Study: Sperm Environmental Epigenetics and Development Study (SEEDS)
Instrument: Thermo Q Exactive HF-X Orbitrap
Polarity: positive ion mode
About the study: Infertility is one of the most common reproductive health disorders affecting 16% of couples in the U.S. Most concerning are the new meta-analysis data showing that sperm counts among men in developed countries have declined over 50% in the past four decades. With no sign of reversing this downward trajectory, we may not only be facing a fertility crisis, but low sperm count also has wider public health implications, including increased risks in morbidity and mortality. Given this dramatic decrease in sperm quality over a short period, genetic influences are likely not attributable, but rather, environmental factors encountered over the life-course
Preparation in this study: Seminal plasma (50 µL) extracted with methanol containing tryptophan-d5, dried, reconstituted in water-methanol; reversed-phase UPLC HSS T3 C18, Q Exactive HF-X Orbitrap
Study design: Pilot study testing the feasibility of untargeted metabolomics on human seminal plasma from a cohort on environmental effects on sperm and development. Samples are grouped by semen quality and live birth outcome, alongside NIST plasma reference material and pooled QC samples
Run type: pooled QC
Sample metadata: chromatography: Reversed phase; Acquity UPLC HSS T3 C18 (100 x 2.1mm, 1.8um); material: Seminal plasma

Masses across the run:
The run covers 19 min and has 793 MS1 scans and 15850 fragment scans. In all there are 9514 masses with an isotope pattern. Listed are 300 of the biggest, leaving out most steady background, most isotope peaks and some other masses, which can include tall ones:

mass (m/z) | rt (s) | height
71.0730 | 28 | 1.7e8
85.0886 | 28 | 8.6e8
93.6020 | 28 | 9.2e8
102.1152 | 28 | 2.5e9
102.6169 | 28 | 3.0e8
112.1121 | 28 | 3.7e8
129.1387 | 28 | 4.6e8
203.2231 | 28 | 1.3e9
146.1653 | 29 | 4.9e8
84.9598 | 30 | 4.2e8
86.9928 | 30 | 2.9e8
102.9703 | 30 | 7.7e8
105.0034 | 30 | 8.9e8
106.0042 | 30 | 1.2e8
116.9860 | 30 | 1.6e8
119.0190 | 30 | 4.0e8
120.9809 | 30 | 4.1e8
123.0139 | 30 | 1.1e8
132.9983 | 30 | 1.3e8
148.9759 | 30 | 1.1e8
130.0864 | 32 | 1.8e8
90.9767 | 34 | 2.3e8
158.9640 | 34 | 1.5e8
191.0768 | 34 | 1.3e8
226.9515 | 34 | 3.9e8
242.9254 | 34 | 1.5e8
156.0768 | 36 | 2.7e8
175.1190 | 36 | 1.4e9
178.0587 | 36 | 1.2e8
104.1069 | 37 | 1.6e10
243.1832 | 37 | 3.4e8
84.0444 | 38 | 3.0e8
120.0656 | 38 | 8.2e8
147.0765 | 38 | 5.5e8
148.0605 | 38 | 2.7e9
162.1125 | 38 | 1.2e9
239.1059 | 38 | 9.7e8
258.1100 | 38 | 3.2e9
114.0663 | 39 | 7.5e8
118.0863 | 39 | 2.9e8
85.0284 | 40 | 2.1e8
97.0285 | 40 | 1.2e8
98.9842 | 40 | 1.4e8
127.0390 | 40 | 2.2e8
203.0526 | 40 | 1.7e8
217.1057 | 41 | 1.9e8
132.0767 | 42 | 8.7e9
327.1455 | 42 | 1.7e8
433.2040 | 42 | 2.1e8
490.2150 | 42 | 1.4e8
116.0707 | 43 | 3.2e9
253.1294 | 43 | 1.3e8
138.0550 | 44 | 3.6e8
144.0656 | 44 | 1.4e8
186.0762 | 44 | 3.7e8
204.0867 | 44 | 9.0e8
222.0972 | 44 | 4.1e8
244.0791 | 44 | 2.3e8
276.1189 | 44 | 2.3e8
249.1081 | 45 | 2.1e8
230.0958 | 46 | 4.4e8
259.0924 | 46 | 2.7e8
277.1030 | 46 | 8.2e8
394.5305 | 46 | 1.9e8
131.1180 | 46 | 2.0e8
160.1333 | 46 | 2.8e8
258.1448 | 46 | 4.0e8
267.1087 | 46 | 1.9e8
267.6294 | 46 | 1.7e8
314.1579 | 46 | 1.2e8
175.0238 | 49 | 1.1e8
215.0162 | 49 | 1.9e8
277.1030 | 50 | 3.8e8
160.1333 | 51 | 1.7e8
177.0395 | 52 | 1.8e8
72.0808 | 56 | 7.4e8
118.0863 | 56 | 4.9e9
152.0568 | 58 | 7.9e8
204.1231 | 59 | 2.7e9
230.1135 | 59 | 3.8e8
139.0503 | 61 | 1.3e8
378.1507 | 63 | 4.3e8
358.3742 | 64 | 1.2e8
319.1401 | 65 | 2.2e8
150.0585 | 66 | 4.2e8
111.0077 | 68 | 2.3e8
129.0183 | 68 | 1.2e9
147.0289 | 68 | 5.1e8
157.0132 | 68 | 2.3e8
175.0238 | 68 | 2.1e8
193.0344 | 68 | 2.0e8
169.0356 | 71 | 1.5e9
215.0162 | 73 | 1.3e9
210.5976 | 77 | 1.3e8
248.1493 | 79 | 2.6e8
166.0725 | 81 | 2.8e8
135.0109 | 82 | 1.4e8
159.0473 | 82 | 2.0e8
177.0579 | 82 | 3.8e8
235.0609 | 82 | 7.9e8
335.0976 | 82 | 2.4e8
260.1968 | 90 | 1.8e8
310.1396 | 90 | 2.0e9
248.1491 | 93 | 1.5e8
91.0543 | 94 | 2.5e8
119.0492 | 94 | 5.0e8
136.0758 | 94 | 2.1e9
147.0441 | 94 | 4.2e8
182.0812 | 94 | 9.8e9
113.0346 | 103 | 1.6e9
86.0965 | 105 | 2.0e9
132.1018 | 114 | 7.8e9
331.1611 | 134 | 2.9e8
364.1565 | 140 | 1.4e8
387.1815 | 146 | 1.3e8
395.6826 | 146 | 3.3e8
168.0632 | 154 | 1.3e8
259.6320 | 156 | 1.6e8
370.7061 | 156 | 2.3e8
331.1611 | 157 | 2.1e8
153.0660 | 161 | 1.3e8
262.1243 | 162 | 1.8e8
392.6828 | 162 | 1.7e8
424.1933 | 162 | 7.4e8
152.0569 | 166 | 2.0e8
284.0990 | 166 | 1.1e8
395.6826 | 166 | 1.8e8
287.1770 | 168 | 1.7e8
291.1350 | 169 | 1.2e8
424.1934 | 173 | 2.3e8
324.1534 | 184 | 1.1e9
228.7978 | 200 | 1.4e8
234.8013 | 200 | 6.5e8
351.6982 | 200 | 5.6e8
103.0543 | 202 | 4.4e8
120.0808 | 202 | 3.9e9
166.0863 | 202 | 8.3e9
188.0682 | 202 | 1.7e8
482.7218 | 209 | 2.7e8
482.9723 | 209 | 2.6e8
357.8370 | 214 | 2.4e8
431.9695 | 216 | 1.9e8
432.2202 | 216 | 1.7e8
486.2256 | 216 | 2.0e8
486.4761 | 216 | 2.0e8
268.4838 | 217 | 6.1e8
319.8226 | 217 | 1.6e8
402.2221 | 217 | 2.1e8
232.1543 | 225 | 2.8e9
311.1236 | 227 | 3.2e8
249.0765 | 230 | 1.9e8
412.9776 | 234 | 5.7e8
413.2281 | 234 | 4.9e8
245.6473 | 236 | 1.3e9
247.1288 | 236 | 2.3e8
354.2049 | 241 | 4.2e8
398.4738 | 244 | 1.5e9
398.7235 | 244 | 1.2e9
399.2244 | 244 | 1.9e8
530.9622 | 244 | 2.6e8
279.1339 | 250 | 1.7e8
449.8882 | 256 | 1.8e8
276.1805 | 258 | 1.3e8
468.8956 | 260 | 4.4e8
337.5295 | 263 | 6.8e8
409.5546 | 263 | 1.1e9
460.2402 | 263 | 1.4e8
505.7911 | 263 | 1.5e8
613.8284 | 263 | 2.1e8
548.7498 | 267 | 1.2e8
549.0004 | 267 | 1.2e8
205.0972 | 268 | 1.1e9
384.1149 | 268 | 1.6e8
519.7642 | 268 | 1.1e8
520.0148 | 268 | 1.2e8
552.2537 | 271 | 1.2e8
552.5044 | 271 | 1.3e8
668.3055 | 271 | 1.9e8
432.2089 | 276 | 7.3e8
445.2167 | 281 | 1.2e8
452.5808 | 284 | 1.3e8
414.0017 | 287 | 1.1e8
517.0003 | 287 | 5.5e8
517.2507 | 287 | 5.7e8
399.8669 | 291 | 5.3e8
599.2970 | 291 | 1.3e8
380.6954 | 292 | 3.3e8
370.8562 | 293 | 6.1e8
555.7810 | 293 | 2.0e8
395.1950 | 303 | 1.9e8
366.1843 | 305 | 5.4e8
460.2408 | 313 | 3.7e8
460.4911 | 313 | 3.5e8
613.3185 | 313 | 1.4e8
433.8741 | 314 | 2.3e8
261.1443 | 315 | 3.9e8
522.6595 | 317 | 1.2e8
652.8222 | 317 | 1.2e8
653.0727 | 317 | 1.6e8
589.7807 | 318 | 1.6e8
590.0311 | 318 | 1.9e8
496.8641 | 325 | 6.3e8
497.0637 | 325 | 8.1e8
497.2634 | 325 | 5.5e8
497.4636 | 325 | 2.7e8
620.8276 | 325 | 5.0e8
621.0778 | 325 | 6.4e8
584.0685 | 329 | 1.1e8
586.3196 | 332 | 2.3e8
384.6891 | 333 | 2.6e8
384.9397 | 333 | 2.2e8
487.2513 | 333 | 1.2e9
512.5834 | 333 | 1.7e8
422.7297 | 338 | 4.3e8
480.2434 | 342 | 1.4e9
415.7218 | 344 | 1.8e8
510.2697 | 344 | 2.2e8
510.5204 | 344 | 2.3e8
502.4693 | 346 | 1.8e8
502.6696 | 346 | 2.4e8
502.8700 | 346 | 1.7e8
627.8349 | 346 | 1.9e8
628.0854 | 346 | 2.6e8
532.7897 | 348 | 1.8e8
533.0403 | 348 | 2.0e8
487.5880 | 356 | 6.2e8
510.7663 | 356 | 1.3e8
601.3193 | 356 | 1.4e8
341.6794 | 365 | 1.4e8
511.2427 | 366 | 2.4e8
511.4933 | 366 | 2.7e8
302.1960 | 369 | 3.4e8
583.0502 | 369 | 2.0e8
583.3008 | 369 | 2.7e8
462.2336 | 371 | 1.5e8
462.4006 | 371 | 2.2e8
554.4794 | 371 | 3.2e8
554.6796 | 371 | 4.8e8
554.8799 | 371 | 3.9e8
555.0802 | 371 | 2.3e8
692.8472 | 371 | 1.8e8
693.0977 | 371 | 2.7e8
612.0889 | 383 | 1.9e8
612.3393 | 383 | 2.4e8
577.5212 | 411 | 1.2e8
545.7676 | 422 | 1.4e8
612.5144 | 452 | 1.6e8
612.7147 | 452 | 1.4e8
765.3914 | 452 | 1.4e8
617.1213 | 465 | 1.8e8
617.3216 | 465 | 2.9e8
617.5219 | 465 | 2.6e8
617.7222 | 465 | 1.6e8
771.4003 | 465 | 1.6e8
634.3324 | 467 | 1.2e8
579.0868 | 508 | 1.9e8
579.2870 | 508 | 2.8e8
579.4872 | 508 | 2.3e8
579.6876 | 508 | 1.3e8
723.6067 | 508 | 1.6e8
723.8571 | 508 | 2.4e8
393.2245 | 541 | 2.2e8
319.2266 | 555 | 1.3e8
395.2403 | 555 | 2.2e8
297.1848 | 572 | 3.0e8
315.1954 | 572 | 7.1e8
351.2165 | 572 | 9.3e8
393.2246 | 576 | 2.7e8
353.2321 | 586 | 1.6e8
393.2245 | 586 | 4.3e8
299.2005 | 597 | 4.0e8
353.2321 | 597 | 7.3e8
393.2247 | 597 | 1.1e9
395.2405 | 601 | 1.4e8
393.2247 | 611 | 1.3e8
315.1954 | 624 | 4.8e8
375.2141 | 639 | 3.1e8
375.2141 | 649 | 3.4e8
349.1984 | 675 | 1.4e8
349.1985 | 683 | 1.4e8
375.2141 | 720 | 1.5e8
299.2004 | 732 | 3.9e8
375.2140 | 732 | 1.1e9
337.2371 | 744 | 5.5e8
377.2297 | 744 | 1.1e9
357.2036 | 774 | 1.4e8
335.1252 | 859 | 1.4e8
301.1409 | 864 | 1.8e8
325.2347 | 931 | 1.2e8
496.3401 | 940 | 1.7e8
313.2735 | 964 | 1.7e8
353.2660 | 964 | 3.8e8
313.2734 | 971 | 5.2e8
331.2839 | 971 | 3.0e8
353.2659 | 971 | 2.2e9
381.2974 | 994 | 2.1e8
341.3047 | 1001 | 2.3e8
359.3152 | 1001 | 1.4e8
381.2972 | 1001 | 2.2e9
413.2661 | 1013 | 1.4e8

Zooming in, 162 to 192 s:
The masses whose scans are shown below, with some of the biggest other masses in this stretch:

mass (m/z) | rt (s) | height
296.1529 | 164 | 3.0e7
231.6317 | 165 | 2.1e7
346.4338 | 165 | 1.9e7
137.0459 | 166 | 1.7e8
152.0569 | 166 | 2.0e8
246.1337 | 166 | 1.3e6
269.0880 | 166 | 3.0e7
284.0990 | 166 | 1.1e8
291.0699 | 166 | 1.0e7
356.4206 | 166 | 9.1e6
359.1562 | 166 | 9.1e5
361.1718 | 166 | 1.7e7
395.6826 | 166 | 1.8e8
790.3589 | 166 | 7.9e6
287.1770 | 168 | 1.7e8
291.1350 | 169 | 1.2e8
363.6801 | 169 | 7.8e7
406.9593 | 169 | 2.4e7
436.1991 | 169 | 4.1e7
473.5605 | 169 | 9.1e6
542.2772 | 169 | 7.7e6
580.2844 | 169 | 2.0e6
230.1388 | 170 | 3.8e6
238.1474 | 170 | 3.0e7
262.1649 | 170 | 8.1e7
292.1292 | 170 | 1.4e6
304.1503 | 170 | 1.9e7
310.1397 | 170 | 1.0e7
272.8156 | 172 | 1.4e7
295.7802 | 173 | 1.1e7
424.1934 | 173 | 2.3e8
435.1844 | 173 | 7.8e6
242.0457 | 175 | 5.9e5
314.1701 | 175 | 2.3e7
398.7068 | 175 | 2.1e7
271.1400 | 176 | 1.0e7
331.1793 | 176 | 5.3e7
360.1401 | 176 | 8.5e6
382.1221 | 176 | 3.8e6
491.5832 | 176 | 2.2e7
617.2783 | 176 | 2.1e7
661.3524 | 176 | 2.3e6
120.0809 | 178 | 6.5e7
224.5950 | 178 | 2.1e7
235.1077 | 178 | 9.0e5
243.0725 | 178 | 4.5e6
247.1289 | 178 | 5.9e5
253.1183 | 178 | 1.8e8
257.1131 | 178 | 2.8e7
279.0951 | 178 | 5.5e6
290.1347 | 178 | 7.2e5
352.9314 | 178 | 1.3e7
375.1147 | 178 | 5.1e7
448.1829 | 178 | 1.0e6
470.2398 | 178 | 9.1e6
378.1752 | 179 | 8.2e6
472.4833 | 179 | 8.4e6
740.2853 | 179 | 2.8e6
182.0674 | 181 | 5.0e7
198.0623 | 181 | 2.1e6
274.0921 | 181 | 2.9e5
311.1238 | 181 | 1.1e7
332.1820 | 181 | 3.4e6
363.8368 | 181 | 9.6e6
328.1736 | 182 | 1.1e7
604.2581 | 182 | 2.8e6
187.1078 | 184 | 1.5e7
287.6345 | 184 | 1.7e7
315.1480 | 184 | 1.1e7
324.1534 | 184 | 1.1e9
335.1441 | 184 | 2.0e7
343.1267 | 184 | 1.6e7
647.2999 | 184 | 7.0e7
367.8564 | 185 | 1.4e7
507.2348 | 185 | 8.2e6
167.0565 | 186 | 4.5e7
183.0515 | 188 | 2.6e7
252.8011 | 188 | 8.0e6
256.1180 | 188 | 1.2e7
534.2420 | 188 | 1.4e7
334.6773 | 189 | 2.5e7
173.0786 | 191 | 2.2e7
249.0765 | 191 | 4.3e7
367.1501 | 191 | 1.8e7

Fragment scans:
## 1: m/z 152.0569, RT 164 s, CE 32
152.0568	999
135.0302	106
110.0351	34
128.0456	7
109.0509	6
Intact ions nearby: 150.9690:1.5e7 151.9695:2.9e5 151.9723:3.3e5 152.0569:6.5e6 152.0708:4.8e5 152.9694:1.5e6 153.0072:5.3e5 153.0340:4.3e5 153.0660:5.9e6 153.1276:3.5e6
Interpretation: Composition C5H6N5O+; not identified further. Class: Imidazopyrimidines.

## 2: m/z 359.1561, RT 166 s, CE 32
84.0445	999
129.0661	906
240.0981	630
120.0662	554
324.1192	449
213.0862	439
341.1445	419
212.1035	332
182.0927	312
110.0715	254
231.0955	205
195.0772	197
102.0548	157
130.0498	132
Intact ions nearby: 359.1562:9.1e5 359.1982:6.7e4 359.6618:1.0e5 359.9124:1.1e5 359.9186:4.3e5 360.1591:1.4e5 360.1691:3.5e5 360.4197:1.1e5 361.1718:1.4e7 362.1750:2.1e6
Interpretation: Assigned ions: 240.0981 C10H14N3O4+, 129.0661 C5H9N2O2+, 120.0662 C4H10NO3+, 84.0445 C4H6NO+. Ion C14H23N4O7+, likely [M+H]+ of C14H22N4O7; structure open.

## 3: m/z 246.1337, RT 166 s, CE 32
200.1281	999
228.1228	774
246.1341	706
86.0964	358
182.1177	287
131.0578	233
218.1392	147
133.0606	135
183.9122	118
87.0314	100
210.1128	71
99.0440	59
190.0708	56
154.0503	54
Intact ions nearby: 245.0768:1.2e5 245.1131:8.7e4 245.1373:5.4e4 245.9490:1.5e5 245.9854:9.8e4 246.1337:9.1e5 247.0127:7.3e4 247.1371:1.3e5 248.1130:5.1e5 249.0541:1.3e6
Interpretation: Fragment formulas: 228.1228 C11H18NO4+, 218.1392 C10H20NO4+, 210.1128 C11H16NO3+, 200.1281 C10H18NO3+, 182.1177 C10H16NO2+, 86.0964 C5H12N+. Composition C11H20NO5+; not identified further.

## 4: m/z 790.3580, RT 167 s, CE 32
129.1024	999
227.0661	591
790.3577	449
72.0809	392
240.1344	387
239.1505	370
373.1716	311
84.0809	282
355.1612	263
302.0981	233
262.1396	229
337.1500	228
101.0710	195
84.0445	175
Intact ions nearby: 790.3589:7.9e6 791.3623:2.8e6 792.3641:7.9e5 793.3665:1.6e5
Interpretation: Assigned product ions: 227.0661 C9H11N2O5+, 129.1024 C6H13N2O+. Ion C31H52N9O15+, likely [M+H]+ of C31H51N9O15; structure open.

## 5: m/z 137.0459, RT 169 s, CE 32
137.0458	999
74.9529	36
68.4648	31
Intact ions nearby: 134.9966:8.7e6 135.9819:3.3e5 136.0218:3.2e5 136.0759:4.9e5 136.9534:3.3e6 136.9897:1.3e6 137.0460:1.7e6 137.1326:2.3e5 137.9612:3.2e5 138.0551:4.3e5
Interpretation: Composition C5H5N4O+; not identified further. A better scan would help confirm this. The spectrum may be mixed.

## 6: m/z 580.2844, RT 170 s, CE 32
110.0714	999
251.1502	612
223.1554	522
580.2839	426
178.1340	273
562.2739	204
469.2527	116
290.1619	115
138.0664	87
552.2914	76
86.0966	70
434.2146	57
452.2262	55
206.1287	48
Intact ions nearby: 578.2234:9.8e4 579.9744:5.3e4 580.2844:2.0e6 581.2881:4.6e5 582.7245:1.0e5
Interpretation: Fragments: 251.1502 C12H19N4O2+, 110.0714 C5H8N3+. Ion C24H38N9O8+, likely [M+H]+ of C24H37N9O8; structure open.

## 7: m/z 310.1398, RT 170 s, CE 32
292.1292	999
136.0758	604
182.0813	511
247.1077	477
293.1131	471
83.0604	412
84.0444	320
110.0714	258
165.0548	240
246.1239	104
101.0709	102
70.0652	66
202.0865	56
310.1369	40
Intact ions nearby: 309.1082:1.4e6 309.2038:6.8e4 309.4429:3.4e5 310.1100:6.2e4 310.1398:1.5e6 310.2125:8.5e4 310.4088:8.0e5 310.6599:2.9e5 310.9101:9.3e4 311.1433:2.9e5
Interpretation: Losses from the precursor: NH3 to 293.1131, H2O to 292.1292. Assigned product ions: 293.1131 C14H17N2O5+, 292.1292 C14H18N3O4+, 247.1077 C13H15N2O3+, 182.0813 C9H12NO3+, 136.0758 C8H10NO+, 83.0604 C4H7N2+. Likely Gln-Tyr, NC(=O)CCC(N)C(=O)NC(Cc1ccc(O)cc1)C(=O)O or a close isomer (C14H19N3O5, [M+H]+). The spectrum may be mixed.

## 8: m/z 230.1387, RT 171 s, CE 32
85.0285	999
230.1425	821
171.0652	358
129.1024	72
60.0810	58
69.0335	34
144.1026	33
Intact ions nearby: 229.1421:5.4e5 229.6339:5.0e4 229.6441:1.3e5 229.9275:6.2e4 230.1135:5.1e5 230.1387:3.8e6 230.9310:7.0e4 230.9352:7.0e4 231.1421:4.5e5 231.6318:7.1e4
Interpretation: Level 3: CAR 4:1 | C11H19NO4 | [M+H]+. Double-bond position and branching are not determined.

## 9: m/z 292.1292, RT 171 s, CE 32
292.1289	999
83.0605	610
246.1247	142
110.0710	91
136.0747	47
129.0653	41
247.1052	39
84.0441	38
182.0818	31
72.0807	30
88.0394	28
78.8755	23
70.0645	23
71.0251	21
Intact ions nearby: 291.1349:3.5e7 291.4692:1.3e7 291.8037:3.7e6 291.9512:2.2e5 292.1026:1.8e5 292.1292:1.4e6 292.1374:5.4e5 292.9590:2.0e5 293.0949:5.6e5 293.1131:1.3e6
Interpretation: Comes out with scan 7, and together they fit one molecule, C14H19N3O5, as [M+H]+ there and [M+H-H2O]+ here. That would make the ion C14H18N3O4+.

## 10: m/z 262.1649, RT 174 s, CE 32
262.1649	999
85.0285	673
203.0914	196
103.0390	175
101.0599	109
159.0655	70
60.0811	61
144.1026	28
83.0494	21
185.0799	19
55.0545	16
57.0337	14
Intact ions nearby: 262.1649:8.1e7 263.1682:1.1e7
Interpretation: CAR 5:0;O, C12H23NO5, [M+H]+; acylcarnitine by its class-specific fragments. The places of the oxygens and of any double bond are not determined.

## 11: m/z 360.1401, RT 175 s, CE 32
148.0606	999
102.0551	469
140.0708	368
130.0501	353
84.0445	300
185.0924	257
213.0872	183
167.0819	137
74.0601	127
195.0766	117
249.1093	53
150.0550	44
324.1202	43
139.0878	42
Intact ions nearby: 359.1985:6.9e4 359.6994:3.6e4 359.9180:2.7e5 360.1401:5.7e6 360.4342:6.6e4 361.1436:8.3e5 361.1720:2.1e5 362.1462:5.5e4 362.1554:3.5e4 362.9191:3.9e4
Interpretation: Assigned product ions: 148.0606 C5H10NO4+, 140.0708 C7H10NO2+, 102.0551 C4H8NO2+. Ion C14H22N3O8+, likely [M+H]+ of C14H21N3O8; structure open.
Candidates, with the chance of each:
  CC(O)C(NC(=O)C1CCC(=O)N1)C(=O)NC(CCC(=O)O)C(=O)O as [M+H]+ (in silico) (0.16)
  Glu-Thr-Glu, CC(O)C(NC(=O)C(N)CCC(=O)O)C(=O)NC(CCC(=O)O)C(=O)O as [M+H-H2O]+ (0.06)
  something else (0.78)

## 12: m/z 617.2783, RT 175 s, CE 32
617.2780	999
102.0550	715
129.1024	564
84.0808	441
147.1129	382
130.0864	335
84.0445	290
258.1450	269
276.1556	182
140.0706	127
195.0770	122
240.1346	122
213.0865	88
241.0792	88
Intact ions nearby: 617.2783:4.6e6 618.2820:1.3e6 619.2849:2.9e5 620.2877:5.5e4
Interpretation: Fragments: 147.1129 C6H15N2O2+, 130.0864 C6H12NO2+, 129.1024 C6H13N2O+, 102.0550 C4H8NO2+, 84.0808 C5H10N+, 84.0445 C4H6NO+. Ion C25H41N6O12+, likely [M+H]+ of C25H40N6O12; structure open.
Candidates for C25H40N6O12 [M+H]+, with the chance of each:
  CC(O)C(NC(=O)C1CCC(=O)N1)C(=O)NC(CCC(=O)O)C(=O)NC(CCC(=O)O)C(=O)NC(CCCCN)C(=O)O (in silico) (0.21)
  something else (0.79)

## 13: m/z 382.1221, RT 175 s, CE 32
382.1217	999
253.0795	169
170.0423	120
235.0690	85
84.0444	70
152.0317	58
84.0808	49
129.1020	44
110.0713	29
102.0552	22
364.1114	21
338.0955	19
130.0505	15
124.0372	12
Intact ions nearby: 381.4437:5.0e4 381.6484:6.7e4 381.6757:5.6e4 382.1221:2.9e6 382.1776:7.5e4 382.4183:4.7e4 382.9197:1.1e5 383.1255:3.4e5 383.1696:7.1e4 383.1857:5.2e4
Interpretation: Appears at about the same time as scan 11, and the two masses fit one molecule, C14H21N3O8, as [M+H]+ there and [M+Na]+ here. So this ion is probably C14H21N3NaO8+.
Candidates for C14H21N3O8 [M+Na]+, with the chance of each:
  CC(O)C(NC(=O)C1CCC(=O)N1)C(=O)NC(CCC(=O)O)C(=O)O (in silico) (0.15)
  CC=C(NC(=O)C(NC=O)C(C)O)C(=O)NC(CCC(=O)O)C(=O)O (in silico) (0.03)
  something else (0.82)

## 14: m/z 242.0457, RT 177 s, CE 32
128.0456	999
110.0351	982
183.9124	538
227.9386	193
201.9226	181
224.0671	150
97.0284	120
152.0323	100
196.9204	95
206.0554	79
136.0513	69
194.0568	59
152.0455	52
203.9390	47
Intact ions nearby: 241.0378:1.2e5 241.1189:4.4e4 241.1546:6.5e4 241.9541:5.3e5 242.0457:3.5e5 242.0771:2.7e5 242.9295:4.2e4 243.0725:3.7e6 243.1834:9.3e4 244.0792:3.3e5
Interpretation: Composition C8H13NNaO4S+; not identified further. This ion alone may not settle the call. The spectrum may be mixed.

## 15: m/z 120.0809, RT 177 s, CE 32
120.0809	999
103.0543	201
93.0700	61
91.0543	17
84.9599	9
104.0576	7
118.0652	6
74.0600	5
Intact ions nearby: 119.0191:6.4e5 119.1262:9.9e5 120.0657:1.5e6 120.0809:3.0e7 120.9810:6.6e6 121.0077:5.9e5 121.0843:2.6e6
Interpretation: Assigned ions: 103.0543 C8H7+, 93.0700 C7H9+. Composition C8H10N+; not identified further. Possibly formed in the source.

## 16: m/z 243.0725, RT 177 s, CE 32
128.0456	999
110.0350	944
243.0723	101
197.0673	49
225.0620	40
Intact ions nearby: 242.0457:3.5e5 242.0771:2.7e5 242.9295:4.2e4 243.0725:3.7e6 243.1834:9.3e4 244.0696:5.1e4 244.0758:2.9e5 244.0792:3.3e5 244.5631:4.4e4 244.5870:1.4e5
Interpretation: Composition C8H11N4O5+; not identified further.

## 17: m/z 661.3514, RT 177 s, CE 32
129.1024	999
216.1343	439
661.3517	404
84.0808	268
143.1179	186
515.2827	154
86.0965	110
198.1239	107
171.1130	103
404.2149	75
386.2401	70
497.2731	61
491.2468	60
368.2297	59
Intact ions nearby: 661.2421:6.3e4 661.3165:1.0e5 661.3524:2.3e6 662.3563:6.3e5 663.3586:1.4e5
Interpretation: Ion C27H49N8O11+, likely [M+H]+ of C27H48N8O11; structure open.

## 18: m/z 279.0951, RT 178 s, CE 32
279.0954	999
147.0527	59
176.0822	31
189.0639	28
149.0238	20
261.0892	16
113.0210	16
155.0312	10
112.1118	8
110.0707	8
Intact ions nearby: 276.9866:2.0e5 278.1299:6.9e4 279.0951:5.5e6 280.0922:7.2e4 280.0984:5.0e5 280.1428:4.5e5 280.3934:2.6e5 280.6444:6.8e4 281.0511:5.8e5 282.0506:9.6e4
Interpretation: Ion C11H16N2NaO5+, likely [M+Na]+ of C11H16N2O5; structure open.
Candidates for C11H16N2O5 [M+Na]+, with the chance of each:
  1-(beta-Ribofuranosyl)-1,4-dihydronicotinamide, NC(=O)C1=CN(C2OC(CO)C(O)C2O)C=CC1 (0.34)
  O=C(NC1OC(CO)C(O)C1O)C1C=NC=CC1 (0.16)
  NC(=O)C1(C2OC(CO)C(O)C2O)C=CC=CN1 (0.12)
  something else (0.38)

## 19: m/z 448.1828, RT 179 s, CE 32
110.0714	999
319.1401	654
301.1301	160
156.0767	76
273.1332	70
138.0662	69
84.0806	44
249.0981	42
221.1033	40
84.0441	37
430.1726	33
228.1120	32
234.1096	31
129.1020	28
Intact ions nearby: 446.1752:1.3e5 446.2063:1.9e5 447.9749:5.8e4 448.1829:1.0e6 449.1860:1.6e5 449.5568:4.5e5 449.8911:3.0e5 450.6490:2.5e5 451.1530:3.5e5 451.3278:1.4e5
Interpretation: Assigned ions: 319.1401 C15H19N4O4+, 301.1301 C15H17N4O3+, 156.0767 C6H10N3O2+, 110.0714 C5H8N3+. Ion C20H26N5O7+, likely [M+H]+ of C20H25N5O7; structure open.
Candidates for C20H25N5O7 [M+H]+, with the chance of each:
  NC(CCC(=O)NC(Cc1cnc[nH]1)C(=O)NC(Cc1ccc(O)cc1)C(=O)O)C(=O)O (in silico) (0.11)
  NC(CCC(=O)O)C(=O)NC(Cc1cnc[nH]1)C(=O)NC(Cc1ccc(O)cc1)C(=O)O (0.05)
  NC(Cc1cnc[nH]1)C(=O)NC(CCC(=O)O)C(=O)NC(Cc1ccc(O)cc1)C(=O)O (0.05)
  NC(CCC(=O)O)C(=O)NC(Cc1ccc(O)cc1)C(=O)NC(Cc1cnc[nH]1)C(=O)O (0.04)
  something else (0.75)

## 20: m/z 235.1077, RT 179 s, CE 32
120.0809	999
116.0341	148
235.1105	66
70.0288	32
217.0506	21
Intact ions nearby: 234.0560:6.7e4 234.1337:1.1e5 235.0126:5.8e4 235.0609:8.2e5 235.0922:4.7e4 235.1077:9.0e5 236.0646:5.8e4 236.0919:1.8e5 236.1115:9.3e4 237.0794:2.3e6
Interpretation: Ion C12H15N2O3+, likely [M+H]+ of C12H14N2O3; structure open.
Candidates for C12H14N2O3 [M+H]+, with the chance of each:
  CYCLO(-PHE-SER), O=C1NC(Cc2ccccc2)C(=O)NC1CO (0.43)
  6-benzyl-3-hydroxy-3-methylpiperazine-2,5-dione, CC1(O)NC(=O)C(Cc2ccccc2)NC1=O (0.06)
  NC(CO)C1=NC(Cc2ccccc2)C(=O)O1 (in silico) (0.03)
  something else (0.48)

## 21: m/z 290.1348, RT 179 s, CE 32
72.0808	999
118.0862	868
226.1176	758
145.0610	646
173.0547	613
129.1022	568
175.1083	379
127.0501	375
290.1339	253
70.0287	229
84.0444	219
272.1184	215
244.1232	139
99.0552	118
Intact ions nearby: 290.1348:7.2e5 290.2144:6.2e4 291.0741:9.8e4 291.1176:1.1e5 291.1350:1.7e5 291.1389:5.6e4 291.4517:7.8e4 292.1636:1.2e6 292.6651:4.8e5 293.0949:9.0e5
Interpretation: Assigned ions: 175.1083 C7H15N2O3+, 145.0610 C5H9N2O3+, 129.1022 C6H13N2O+, 127.0501 C5H7N2O2+, 118.0862 C5H12NO2+, 72.0808 C4H10N+. Ion C11H20N3O6+, likely [M+H]+ of C11H19N3O6; structure open.
Candidates for C11H19N3O6 [M+H]+, with the chance of each:
  Asp-Gly-Val, CC(C)C(NC(=O)CNC(=O)C(N)CC(=O)O)C(=O)O (0.14)
  CC(C)C(NC(=O)CNC(=O)CC(N)C(=O)O)C(=O)O (in silico) (0.04)
  something else (0.82)

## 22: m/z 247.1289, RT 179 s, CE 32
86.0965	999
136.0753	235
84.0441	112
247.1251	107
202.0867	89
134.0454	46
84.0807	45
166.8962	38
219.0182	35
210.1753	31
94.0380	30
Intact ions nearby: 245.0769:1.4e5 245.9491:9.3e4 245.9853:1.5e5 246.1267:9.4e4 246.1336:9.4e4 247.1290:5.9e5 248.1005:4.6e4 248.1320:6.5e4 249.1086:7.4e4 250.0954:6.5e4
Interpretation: Best ion formula, uncertain: C10H19N2O5+. Class: Carboxylic acids and derivatives.
Candidates for C10H18N2O5 [M+H]+, with the chance of each:
  Ile-Asp, CCC(C)C(N)C(=O)NC(CC(=O)O)C(=O)O (0.42)
  something else (0.58)

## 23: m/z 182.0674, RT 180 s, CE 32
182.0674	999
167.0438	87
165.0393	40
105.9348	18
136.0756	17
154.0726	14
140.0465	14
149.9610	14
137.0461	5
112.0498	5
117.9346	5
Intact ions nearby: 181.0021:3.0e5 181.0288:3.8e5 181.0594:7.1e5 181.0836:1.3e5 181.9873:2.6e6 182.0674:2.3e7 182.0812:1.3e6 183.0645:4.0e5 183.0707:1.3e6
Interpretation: Ion C6H8N5O2+, likely [M+H]+ of C6H7N5O2; structure open.
Candidates for C6H7N5O2 [M+H]+, with the chance of each:
  2-imino-7-methyl-3H-purine-6,8-diol, Cn1c(=O)[nH]c2[nH]c(N)nc(=O)c21 (0.07)
  2-amino-8-methoxy-1,7-dihydropurin-6-one, COc1nc2nc(N)[nH]c(=O)c2[nH]1 (0.04)
  something else (0.89)

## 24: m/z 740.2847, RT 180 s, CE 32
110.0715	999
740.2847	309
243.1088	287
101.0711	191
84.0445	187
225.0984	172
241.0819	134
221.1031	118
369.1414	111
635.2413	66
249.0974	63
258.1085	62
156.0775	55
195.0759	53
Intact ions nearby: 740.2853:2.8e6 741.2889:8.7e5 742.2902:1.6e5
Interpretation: Peaks explained: 243.1088 C9H15N4O4+, 110.0715 C5H8N3+, 101.0711 C4H9N2O+, 84.0445 C4H6NO+. Ion C29H42N9O14+, likely [M+H]+ of C29H41N9O14; structure open.
Candidates for C29H41N9O14 [M+H]+, with the chance of each:
  NC(=O)CCC(NC(=O)C(CCC(=O)O)NC(=O)C1CCC(=O)N1)C(=O)NC(CCC(=O)O)C(=O)NC(Cc1cnc[nH]1)C(=O)NC(CO)C(=O)O (in silico) (0.15)
  something else (0.85)

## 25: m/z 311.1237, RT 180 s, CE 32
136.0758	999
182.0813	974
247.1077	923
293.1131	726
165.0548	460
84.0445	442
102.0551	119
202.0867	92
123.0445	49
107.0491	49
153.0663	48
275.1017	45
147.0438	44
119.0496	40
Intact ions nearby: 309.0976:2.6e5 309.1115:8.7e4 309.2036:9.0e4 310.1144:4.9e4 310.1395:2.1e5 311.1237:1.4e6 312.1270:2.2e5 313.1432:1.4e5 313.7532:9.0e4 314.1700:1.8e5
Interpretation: alpha-Glutamyl-Tyrosine, C14H18N2O6, [M+H]+, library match (level 2). SMILES C(Cc1ccc(O)cc1)(N=C(O)C(N)CCC(=O)O)C(=O)O

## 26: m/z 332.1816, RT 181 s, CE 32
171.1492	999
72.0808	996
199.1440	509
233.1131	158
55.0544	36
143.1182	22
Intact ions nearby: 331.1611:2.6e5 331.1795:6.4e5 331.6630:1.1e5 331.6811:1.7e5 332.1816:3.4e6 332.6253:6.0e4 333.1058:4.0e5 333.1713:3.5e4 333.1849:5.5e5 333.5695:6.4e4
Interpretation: Ion C14H26N3O6+, likely [M+H]+ of C14H25N3O6; structure open.
Candidates for C14H25N3O6 [M+H]+, with the chance of each:
  Val-Val-Asp, CC(C)C(N)C(=O)NC(C(=O)NC(CC(=O)O)C(=O)O)C(C)C (0.48)
  something else (0.52)

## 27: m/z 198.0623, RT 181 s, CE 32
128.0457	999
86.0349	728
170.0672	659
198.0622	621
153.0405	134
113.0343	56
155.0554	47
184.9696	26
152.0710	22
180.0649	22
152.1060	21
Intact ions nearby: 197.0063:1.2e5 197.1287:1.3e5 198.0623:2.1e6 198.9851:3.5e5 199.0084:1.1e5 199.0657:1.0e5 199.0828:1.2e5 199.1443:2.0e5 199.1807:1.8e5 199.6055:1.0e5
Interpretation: Ion C6H8N5O3+, likely [M+H]+ of C6H7N5O3; structure open.
Candidates for C6H7N5O3 [M+H]+, with the chance of each:
  CN1C(=O)NC(=O)C12N=C(N)NC2=O (0.08)
  CN1C(=O)NC2=NNC=NC2(O)C1=O (0.07)
  something else (0.85)

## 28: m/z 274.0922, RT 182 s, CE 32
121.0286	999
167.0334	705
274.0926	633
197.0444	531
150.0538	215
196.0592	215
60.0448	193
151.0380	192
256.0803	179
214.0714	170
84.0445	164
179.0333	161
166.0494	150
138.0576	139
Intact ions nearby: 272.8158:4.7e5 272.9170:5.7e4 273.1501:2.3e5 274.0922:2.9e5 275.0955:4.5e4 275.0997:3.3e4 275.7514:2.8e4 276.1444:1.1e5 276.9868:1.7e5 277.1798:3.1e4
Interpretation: Losses from the precursor: C2H4O2 to 214.0714. Ion C11H16NO7+, likely [M+H-2H2O]+ of C11H19NO9; structure open.

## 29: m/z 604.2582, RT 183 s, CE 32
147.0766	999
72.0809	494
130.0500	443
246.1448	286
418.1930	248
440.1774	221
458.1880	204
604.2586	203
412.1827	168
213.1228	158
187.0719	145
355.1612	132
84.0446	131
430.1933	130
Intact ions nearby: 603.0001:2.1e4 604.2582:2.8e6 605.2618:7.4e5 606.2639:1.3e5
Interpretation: Ion C23H38N7O12+, likely [M+H]+ of C23H37N7O12; structure open.

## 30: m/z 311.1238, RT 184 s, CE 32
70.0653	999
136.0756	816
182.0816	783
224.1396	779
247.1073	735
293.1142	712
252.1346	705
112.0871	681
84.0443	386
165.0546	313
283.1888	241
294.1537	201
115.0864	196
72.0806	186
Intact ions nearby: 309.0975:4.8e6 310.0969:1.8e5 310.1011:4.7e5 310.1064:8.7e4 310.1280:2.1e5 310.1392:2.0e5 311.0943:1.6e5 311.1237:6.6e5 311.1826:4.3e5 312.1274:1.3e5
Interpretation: Losses from the precursor: H2O to 293.1142, CH2O2 + H2O to 247.1073, C5H7NO3 to 182.0816. Likely alpha-Glutamyl-Tyrosine, NC(CCC(=O)O)C(=O)NC(Cc1ccc(O)cc1)C(=O)O or a close isomer (C14H18N2O6, [M+H]+). A better scan would help confirm this.
Candidates for C14H18N2O6 [M+H]+, with the chance of each:
  alpha-Glutamyl-Tyrosine, NC(CCC(=O)O)C(=O)NC(Cc1ccc(O)cc1)C(=O)O (0.34)
  something else (0.66)

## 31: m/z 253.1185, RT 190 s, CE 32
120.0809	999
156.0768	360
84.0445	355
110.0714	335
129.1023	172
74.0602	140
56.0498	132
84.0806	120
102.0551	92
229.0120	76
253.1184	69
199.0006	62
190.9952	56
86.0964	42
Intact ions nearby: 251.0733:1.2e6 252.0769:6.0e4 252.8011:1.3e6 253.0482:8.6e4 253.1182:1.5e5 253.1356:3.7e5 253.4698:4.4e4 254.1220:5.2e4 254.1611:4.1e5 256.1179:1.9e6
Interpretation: By mass alone: 129.1023 C6H13N2O+, 120.0809 C8H10N+, 110.0714 C5H8N3+, 84.0445 C4H6NO+, 74.0602 C3H8NO+. The spectrum may be mixed.

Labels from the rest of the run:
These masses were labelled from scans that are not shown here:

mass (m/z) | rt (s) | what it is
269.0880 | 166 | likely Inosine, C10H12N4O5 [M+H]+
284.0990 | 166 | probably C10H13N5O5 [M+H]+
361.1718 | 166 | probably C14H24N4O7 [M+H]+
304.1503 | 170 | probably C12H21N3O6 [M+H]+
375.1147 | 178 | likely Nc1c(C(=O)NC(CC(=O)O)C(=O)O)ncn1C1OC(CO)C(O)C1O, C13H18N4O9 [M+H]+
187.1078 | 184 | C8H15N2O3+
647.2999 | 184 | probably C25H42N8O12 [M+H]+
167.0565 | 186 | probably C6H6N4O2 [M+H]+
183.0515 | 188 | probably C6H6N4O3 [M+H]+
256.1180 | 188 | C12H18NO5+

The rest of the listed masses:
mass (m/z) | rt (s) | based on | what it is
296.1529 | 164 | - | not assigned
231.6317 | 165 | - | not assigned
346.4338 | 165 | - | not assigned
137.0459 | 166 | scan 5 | probably C5H5N4O+ (the spectrum may be mixed)
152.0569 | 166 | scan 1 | C5H6N5O+
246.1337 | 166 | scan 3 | C11H20NO5+
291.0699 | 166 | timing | probably [M+Na]+ of the molecule that gives 269.0880 (likely Inosine)
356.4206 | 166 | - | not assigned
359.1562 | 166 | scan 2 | probably C14H22N4O7 [M+H]+
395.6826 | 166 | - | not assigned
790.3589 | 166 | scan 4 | probably C31H51N9O15 [M+H]+
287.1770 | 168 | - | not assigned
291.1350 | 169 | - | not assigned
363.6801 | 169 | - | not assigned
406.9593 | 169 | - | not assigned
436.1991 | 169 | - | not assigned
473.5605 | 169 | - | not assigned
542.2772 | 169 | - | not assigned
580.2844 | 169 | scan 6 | probably C24H37N9O8 [M+H]+
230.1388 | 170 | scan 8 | CAR 4:1, C11H19NO4 [M+H]+
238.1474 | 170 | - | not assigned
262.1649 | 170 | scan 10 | CAR 5:0;O, C12H23NO5 [M+H]+
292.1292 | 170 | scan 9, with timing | probably [M+H-H2O]+ of the molecule that gives 310.1397 (likely Gln-Tyr or an isomer)
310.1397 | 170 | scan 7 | likely Gln-Tyr or an isomer, C14H19N3O5 [M+H]+ (the spectrum may be mixed)
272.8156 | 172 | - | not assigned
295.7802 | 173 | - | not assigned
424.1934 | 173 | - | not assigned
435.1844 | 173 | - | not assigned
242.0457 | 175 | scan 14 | probably C8H13NNaO4S+ (the spectrum may be mixed)
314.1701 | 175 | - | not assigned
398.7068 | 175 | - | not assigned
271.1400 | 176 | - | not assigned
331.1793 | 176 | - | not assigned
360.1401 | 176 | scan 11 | probably C14H21N3O8 [M+H]+
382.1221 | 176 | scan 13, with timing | probably [M+Na]+ of the molecule that gives 360.1401 (C14H21N3O8)
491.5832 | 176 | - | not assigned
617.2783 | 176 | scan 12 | probably C25H40N6O12 [M+H]+
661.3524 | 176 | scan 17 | probably C27H48N8O11 [M+H]+
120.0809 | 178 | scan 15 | C8H10N+
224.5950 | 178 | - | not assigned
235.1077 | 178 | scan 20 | probably C12H14N2O3 [M+H]+
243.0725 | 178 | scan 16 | C8H11N4O5+
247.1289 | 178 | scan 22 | tentatively C10H19N2O5+
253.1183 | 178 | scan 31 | not assigned
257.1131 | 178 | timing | probably [M+H]+ of the molecule that gives 279.0951 (C11H16N2O5)
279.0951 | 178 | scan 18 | probably C11H16N2O5 [M+Na]+
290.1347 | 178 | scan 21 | probably C11H19N3O6 [M+H]+
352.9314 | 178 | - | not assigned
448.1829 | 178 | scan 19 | probably C20H25N5O7 [M+H]+
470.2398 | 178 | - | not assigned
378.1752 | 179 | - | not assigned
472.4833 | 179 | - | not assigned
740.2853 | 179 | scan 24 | probably C29H41N9O14 [M+H]+
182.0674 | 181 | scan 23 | probably C6H7N5O2 [M+H]+
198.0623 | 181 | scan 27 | probably C6H7N5O3 [M+H]+
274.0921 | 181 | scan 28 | probably C11H19NO9 [M+H-2H2O]+
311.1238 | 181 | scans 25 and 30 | putatively alpha-Glutamyl-Tyrosine, C14H18N2O6 [M+H]+
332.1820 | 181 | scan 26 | probably C14H25N3O6 [M+H]+
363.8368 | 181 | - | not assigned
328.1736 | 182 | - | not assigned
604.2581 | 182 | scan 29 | probably C23H37N7O12 [M+H]+
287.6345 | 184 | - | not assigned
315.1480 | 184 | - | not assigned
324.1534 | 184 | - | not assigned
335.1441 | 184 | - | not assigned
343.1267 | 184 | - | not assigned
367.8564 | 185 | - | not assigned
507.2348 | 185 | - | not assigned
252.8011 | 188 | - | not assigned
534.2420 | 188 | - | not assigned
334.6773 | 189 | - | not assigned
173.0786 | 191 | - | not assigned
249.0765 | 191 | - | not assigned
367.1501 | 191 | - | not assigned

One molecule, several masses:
- At 166 s, 2 masses probably come from one molecule, likely Inosine (C10H12N4O5): 269.0880 [M+H]+ and 291.0699 [M+Na]+.
- At 170 s, 2 masses probably come from one molecule, likely Gln-Tyr or an isomer (C14H19N3O5): 310.1397 [M+H]+ and 292.1292 [M+H-H2O]+.
- At 176 s, 2 masses probably come from one molecule, C14H21N3O8: 360.1401 [M+H]+ and 382.1221 [M+Na]+.
- At 178 s, 2 masses probably come from one molecule, C11H16N2O5: 279.0951 [M+Na]+ and 257.1131 [M+H]+.